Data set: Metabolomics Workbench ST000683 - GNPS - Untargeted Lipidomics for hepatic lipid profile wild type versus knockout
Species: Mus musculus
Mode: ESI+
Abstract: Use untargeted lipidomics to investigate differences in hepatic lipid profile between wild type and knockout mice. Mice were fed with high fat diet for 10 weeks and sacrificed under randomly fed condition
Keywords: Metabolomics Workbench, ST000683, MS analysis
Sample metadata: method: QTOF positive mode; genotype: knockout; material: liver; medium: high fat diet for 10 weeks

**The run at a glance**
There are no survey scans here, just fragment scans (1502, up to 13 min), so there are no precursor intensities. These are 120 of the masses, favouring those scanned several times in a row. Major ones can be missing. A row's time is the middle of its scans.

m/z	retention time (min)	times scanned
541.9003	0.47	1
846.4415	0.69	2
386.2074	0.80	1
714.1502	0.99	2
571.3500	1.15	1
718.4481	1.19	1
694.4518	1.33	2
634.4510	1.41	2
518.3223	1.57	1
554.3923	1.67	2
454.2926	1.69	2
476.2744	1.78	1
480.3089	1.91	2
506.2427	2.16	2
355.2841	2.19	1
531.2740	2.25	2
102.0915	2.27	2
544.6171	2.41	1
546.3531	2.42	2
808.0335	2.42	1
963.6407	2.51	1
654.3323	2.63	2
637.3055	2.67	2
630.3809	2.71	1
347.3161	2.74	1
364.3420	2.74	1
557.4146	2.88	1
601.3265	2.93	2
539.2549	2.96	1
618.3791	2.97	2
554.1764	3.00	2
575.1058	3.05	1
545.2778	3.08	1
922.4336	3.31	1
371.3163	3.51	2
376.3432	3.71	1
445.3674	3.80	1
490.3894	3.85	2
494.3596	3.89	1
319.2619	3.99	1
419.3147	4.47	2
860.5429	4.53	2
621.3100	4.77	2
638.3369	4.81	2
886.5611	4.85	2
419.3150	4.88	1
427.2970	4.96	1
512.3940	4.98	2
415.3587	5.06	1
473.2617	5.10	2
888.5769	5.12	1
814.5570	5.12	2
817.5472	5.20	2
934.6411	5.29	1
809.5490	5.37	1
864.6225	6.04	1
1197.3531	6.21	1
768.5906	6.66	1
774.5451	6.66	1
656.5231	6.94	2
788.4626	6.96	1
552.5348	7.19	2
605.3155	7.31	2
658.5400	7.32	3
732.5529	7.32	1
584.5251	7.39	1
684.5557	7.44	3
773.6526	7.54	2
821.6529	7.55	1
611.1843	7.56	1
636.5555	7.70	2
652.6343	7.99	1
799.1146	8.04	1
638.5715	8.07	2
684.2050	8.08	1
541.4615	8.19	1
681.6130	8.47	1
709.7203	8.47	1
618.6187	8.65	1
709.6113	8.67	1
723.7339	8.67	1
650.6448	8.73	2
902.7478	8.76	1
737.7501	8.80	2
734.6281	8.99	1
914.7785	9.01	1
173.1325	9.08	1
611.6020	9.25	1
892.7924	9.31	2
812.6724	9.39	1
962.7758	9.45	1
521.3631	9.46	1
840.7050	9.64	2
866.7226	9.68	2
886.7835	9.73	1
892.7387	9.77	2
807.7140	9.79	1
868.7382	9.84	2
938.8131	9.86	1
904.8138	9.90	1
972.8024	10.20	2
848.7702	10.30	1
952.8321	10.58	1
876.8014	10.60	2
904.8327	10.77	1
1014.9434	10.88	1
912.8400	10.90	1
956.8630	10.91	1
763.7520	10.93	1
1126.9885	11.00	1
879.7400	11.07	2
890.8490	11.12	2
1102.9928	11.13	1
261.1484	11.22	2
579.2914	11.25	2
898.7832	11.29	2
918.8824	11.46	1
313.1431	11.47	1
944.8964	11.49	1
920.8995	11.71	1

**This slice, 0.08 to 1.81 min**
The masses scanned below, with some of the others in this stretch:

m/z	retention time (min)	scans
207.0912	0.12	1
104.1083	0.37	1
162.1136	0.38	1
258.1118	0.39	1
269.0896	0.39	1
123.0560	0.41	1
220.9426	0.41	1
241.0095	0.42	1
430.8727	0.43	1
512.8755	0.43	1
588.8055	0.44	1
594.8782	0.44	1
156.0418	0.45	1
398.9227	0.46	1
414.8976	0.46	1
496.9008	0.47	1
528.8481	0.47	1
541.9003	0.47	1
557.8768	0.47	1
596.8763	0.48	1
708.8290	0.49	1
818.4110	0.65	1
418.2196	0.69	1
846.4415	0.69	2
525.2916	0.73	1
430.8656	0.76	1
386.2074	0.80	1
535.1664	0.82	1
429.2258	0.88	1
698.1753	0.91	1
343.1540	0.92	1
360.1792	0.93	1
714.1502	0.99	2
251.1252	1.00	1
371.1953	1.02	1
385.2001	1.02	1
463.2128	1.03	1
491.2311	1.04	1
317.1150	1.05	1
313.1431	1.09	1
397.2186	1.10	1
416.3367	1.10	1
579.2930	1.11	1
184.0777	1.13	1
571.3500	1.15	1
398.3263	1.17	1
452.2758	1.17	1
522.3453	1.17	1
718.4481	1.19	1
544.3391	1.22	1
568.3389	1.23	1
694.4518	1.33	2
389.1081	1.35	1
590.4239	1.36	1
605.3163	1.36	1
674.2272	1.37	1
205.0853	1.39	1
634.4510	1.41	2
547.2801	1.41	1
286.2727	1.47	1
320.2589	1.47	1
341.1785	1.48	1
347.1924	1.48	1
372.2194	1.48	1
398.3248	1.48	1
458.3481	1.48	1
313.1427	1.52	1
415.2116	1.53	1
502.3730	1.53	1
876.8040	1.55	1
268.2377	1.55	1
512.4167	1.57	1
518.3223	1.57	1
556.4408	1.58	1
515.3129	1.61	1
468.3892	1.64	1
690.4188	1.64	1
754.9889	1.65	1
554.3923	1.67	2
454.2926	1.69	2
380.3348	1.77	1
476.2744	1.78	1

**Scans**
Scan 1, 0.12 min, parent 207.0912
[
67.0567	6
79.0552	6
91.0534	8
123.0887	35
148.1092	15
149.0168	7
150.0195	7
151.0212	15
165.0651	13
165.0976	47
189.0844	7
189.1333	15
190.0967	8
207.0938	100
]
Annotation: Low-mass fragments fit 91.0534 C7H7+, 79.0552 C6H7+.

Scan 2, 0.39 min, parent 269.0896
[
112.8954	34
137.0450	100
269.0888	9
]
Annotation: [M+H]+ of C10H12N4O5; best candidate, uncertain: Inosine, O=c1nc[nH]c2c1ncn2C1OC(CO)C(O)C1O. (p = 0.59).
Candidates for C10H12N4O5 [M+H]+, with the chance of each:
Inosine, O=c1nc[nH]c2c1ncn2C1OC(CO)C(O)C1O 0.59
Allopurinol riboside, OCC1OC(n2ncc3c(O)ncnc32)C(O)C1O 0.08
other 0.33

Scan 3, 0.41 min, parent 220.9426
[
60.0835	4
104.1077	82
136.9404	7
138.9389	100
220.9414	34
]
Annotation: Likely inorganic or metal-containing ion. (p = 0.80)

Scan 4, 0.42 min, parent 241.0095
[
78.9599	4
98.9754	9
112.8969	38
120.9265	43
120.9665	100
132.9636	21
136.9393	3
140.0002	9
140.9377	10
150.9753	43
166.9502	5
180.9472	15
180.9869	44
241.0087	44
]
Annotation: Likely inorganic or metal-containing ion. (p = 0.80)

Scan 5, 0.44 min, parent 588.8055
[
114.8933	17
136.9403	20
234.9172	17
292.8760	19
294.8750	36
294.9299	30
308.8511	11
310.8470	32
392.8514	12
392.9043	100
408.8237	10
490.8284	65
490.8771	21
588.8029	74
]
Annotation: Likely inorganic or metal-containing ion. (p = 0.80)

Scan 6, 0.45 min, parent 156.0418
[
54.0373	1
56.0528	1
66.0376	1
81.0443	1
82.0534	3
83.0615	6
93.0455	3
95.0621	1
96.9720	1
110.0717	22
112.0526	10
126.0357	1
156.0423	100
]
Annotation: Precursor loses CO2 to 112.0526. Low-mass fragments fit 81.0443 C4H5N2+.

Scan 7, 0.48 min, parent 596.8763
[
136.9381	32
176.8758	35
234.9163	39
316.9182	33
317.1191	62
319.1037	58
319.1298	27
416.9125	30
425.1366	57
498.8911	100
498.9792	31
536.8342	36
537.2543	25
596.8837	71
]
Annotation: Likely inorganic or metal-containing ion. This scan alone may not settle the call. (p = 0.78)

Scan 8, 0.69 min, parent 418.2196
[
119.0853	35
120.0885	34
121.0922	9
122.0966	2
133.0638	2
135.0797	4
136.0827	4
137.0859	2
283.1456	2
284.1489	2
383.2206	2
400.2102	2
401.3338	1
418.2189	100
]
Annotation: Low-mass fragments fit 119.0853 C9H11+.

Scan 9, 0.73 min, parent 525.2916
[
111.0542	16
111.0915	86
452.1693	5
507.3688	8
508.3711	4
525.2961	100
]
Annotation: Low-mass fragments fit 111.0915 C6H11N2+. Candidate ion formulas, none certain: C37H37N2O+, score 0.17.

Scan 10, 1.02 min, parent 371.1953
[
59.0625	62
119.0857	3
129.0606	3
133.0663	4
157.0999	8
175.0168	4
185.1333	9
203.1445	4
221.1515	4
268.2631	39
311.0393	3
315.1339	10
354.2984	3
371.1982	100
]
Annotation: Precursor loses C4H8 to 315.1339. Low-mass fragments fit 119.0857 C9H11+.

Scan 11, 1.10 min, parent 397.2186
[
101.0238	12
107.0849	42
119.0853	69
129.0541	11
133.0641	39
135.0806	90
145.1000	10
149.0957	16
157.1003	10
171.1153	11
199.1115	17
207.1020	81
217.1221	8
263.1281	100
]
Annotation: Low-mass fragments fit 119.0853 C9H11+, 107.0849 C8H11+, 101.0238 C4H5O3+. Candidate ion formulas, none certain: C16H33N2O9+, score 0.13.

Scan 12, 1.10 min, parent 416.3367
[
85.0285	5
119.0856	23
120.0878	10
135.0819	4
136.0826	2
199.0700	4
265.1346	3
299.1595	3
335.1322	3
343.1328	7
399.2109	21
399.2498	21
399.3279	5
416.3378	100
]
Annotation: Low-mass fragments fit 119.0856 C9H11+, 85.0285 C4H5O2+.

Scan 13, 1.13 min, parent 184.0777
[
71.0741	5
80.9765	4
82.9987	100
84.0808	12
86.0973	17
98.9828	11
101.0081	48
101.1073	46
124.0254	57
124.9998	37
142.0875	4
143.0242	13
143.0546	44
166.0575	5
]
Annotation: Low-mass fragments fit 84.0808 C5H10N+.

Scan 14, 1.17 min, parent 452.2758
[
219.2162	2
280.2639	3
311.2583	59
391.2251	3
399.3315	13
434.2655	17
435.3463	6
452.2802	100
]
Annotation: Level 3: LPE 16:1 | C21H42NO7P | [M+H]+.
Assigned peaks:
m/z 280.2639 C18H34NO+
m/z 311.2583 C19H35O3+
m/z 391.2251 C19H36O6P+ (C2H7NO lost)
m/z 434.2655 C21H41NO6P+ (H2O lost)
m/z 452.2802 C21H43NO7P+ (precursor)

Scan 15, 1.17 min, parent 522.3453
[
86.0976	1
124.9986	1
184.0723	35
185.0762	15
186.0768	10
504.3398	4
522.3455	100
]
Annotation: A weak lead: LPC 18:2, C26H50NO7P, [M+H]+. The selected precursor is its M+2 isotope peak. (p = 0.53)

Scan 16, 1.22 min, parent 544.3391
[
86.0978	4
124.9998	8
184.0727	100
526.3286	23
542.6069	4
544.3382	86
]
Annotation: The ion is C28H51NO7P+. (p = 1.00).
Assigned peaks:
m/z 124.9998 C2H6O4P+
m/z 184.0727 C5H15NO4P+
m/z 526.3286 C28H49NO6P+ (H2O lost)
m/z 544.3382 C28H51NO7P+ (precursor)

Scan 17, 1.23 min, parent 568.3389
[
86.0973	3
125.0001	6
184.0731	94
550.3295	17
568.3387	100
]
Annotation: LPC 22:6, C30H50NO7P, [M+H]+ (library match). The chain is known only by its carbons and double bonds.
Assigned peaks:
m/z 86.0973 C5H12N+
m/z 125.0001 C2H6O4P+
m/z 184.0731 C5H15NO4P+
m/z 550.3295 C30H49NO6P+ (H2O lost)
m/z 568.3387 C30H51NO7P+ (precursor)

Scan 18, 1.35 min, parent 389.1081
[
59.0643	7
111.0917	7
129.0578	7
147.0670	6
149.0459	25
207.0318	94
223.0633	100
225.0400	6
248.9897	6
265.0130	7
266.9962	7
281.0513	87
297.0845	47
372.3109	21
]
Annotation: Likely siloxane background ion. (p = 0.95)

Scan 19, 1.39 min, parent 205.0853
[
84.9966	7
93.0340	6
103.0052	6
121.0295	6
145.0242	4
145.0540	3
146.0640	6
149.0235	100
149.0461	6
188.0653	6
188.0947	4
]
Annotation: Tentatively Monobutyl phthalate, CCCCOC(=O)c1ccccc1C(=O)O or a related isomer (C12H14O4, [M+H-H2O]+). (p = 0.60). Likely class: Benzene and substituted derivatives. This scan alone may not settle the call.
Assigned peaks:
m/z 93.0340 C6H5O+
m/z 121.0295 C7H5O2+ (C5H8O lost)
m/z 149.0235 C8H5O3+ (C4H8 lost)
Candidates for C12H14O4 [M+H-H2O]+, with the chance of each:
Monobutyl phthalate, CCCCOC(=O)c1ccccc1C(=O)O 0.46
other 0.54

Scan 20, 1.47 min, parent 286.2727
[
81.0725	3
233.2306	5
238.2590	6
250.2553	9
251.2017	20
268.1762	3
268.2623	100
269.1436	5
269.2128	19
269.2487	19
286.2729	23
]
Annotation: C17H36NO2+; most likely C17H35NO2 as [M+H]+. No structure assigned. (p = 0.91).
Assigned peaks:
m/z 268.2623 C17H34NO+ (H2O lost)
m/z 269.2487 C17H33O2+ (NH3 lost)
m/z 286.2729 C17H36NO2+ (precursor)

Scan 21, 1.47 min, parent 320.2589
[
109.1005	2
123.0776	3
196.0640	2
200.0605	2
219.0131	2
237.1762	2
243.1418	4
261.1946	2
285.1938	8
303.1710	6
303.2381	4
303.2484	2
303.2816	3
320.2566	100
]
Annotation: Best ion formula, uncertain: C20H34NO2+.

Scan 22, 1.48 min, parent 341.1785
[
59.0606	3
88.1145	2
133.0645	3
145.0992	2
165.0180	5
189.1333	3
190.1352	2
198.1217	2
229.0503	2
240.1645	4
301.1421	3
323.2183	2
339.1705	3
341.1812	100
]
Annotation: Low-mass fragments fit 59.0606 C2H7N2+.

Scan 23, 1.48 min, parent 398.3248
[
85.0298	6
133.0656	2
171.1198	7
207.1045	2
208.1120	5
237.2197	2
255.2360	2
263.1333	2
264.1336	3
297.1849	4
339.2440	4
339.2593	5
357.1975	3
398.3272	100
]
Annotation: Unknown.

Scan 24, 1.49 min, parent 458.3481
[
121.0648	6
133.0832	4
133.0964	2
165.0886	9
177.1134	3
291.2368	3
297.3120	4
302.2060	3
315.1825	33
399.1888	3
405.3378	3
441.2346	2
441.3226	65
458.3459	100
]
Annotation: C25H48NO6+; most likely C25H44O6 as [M+NH4]+. No structure assigned. (p = 0.91). Likely class: Benzene and substituted derivatives. This scan alone may not settle the call.
Assigned peaks:
m/z 121.0648 C8H9O+
m/z 441.3226 C25H45O6+ (NH3 lost)
m/z 458.3459 C25H48NO6+ (precursor)
Candidates for C25H44O6 [M+NH4]+, with the chance of each:
CCCCCCC(C)(C)c1ccc(OCCOCCOCCOCCOCCO)cc1 0.45
CCCCCCCCCc1ccc(OCCOCCOCCOCCOCCO)cc1 0.05
CCC(C)CCC(CC)c1ccc(OCCOCCOCCOCCOCCO)cc1 0.03
CCCCCC(C)(CC)c1ccc(OCCOCCOCCOCCOCCO)cc1 0.03
other 0.44

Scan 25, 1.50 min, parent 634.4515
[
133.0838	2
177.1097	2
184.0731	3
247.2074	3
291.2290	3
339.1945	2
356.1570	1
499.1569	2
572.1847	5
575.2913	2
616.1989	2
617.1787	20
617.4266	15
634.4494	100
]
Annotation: The ion is C33H64NO10+.

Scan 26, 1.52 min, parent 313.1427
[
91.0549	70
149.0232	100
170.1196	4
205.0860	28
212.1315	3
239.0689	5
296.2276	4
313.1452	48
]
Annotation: Tentatively Benzyl butyl phthalate, CCCCOC(=O)c1ccccc1C(=O)OCc1ccccc1 or a related isomer (C19H20O4, [M+H]+). (p = 0.52). Likely class: Benzene and substituted derivatives.
Assigned peaks:
m/z 91.0549 C7H7+
m/z 149.0232 C8H5O3+
m/z 205.0860 C12H13O3+
m/z 239.0689 C15H11O3+ (C4H10O lost)
m/z 313.1452 C19H21O4+ (precursor)

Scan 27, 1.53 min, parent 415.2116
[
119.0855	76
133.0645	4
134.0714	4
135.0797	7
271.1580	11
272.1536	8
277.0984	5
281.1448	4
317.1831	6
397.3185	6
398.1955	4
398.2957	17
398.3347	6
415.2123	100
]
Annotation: Best ion formula, uncertain: C24H31O6+. (p = 0.54).
Assigned peaks:
m/z 119.0855 C9H11+
m/z 133.0645 C9H9O+
m/z 135.0797 C9H11O+
m/z 415.2123 C24H31O6+ (precursor)
Candidates, with the chance of each:
Dimethyldibenzylidene sorbitol, Cc1ccc(C2OC3COC(c4ccc(C)c(C)c4)OC3C(C(O)CO)O2)cc1C as [M+H]+ 0.21
CCc1ccc(C2OC3COC(c4ccc(CC)cc4)OC3C(C(O)CO)O2)cc1 as [M+H]+ 0.11
Schizandrin, COc1cc2c(c(OC)c1OC)-c1c(cc(OC)c(OC)c1OC)CC(C)(O)C(C)C2 as [M+H-H2O]+ 0.06
other 0.62

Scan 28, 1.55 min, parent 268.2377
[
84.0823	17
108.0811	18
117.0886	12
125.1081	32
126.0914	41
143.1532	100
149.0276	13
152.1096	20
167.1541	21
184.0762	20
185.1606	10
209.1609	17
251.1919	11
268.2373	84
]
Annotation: Low-mass fragments fit 167.1541 C10H19N2+, 125.1081 C7H13N2+, 108.0811 C7H10N+.

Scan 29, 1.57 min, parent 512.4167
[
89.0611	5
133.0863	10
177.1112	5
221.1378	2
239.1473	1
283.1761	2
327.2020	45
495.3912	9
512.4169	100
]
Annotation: C26H58NO8+; most likely C26H54O8 as [M+NH4]+. No structure assigned. (p = 0.97).
Assigned peaks:
m/z 133.0863 C6H13O3+
m/z 177.1112 C8H17O4+
m/z 221.1378 C10H21O5+
m/z 327.2020 C14H31O8+
m/z 495.3912 C26H55O8+ (NH3 lost)
m/z 512.4169 C26H58NO8+ (precursor)
Candidates for C26H54O8 [M+NH4]+, with the chance of each:
Dodecylheptaglycol, CCCCCCCCCCCCOCCOCCOCCOCCOCCOCCOCCO 0.18
CCCCCCCCCCC(C)OCCOCCOCCOCCOCCOCCOCCO (in silico) 0.07
CCCCCCCC(CCCC)OCCOCCOCCOCCOCCOCCOCCO 0.06
other 0.69

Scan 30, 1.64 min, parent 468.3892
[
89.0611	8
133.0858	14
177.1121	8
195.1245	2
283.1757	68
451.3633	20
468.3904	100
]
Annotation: C24H54NO7+; most likely C24H50O7 as [M+NH4]+. No structure assigned. (p = 0.98).
Assigned peaks:
m/z 283.1757 C12H27O7+
m/z 451.3633 C24H51O7+ (NH3 lost)
m/z 468.3904 C24H54NO7+ (precursor)
Candidates for C24H50O7 [M+NH4]+, with the chance of each:
Hexaethylene glycol monododecyl ether, CCCCCCCCCCCCOCCOCCOCCOCCOCCOCCO 0.45
CCCCCCCCCCC(C)OCCOCCOCCOCCOCCOCCO (in silico) 0.04
CCCCCCCC(CCCC)OCCOCCOCCOCCOCCOCCO 0.03
other 0.48

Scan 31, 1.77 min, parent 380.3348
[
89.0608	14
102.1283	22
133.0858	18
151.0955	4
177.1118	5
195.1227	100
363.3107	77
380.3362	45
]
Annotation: The ion is C20H46NO5+. (p = 0.99). Likely class: Organooxygen compounds.
Assigned peaks:
m/z 195.1227 C8H19O5+
m/z 363.3107 C20H43O5+ (NH3 lost)
m/z 380.3362 C20H46NO5+ (precursor)

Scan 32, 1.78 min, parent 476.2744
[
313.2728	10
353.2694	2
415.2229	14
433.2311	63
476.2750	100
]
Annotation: Lipid LPE 16:0 (C21H44NO7P, [M+Na]+), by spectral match. Branching and the place of the chain on the backbone are not determined.
Assigned peaks:
m/z 313.2728 C19H37O3+
m/z 415.2229 C19H37NaO6P+ (C2H7NO lost)
m/z 433.2311 C19H39NaO7P+ (C2H5N lost)
m/z 476.2750 C21H44NNaO7P+ (precursor)

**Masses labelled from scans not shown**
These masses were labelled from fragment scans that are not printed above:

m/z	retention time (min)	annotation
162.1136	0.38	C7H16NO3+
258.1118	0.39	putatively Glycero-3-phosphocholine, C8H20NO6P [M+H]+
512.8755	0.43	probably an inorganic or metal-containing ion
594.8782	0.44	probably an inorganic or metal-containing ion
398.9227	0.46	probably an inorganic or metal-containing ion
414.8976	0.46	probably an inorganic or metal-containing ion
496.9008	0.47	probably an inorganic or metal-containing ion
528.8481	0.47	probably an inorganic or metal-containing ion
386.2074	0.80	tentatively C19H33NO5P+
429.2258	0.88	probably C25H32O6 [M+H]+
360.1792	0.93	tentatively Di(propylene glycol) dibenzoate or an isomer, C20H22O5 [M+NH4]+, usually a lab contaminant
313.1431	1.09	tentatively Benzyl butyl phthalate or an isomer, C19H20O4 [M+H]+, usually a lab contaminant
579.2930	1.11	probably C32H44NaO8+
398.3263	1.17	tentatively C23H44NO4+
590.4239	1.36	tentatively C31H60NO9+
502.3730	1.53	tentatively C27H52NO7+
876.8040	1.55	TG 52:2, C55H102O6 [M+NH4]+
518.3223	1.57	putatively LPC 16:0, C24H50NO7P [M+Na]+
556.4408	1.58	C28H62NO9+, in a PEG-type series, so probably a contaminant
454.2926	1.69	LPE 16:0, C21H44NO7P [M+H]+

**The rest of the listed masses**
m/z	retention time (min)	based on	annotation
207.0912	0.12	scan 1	unlabelled
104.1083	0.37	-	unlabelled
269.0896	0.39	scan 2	tentatively Inosine, C10H12N4O5 [M+H]+
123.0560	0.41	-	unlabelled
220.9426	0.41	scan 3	probably an inorganic or metal-containing ion
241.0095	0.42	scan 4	probably an inorganic or metal-containing ion
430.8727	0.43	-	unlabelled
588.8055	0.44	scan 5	probably an inorganic or metal-containing ion
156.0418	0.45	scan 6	unlabelled
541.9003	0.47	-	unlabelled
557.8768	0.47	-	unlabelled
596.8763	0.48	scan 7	probably an inorganic or metal-containing ion
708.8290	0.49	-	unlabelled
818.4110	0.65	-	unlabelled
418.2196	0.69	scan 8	unlabelled
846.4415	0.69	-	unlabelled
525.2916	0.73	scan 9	unlabelled
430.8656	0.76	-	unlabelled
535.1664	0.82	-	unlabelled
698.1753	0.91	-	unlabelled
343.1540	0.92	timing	probably [M+H]+ of the molecule that gives 360.1792 (tentatively Di(propylene glycol) dibenzoate or an isomer), usually a lab contaminant
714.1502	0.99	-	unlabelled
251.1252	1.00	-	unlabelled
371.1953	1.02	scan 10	unlabelled
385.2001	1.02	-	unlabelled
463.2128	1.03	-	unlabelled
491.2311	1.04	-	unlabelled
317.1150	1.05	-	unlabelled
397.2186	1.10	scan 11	unlabelled
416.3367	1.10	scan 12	unlabelled
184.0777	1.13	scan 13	unlabelled
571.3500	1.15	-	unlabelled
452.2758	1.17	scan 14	LPE 16:1, C21H42NO7P [M+H]+
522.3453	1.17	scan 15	perhaps an isotope peak of C26H51NO7P+
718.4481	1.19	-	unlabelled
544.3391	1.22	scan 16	C28H51NO7P+
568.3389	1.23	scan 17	putatively LPC 22:6, C30H50NO7P [M+H]+
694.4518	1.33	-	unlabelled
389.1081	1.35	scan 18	probably a siloxane background ion
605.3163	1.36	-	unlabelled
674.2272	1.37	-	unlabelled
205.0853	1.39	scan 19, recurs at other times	tentatively Monobutyl phthalate or an isomer, C12H14O4 [M+H-H2O]+, usually a lab contaminant (perhaps background, or a peak's tail)
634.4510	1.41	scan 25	probably C33H64NO10+
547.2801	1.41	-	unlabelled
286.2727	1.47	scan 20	probably C17H35NO2 [M+H]+
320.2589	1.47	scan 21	tentatively C20H34NO2+
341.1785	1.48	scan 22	unlabelled
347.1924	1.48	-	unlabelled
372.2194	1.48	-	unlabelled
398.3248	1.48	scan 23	unlabelled
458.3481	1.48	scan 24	probably C25H44O6 [M+NH4]+
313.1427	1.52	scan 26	tentatively Benzyl butyl phthalate or an isomer, C19H20O4 [M+H]+, usually a lab contaminant
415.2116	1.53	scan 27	tentatively C24H31O6+
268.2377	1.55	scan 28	unlabelled
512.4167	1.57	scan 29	probably C26H54O8 [M+NH4]+, in a PEG-type series, so probably a contaminant
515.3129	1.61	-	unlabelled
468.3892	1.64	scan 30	probably C24H50O7 [M+NH4]+, in a PEG-type series, so probably a contaminant
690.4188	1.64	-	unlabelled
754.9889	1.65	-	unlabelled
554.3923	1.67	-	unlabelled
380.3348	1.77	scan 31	C20H46NO5+, in a PEG-type series, so probably a contaminant
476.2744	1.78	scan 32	putatively LPE 16:0, C21H44NO7P [M+Na]+

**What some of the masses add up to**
- At 0.93 min, 2 masses probably come from one molecule, tentatively Di(propylene glycol) dibenzoate or an isomer (C20H22O5), usually a lab contaminant: 360.1792 [M+NH4]+ and 343.1540 [M+H]+.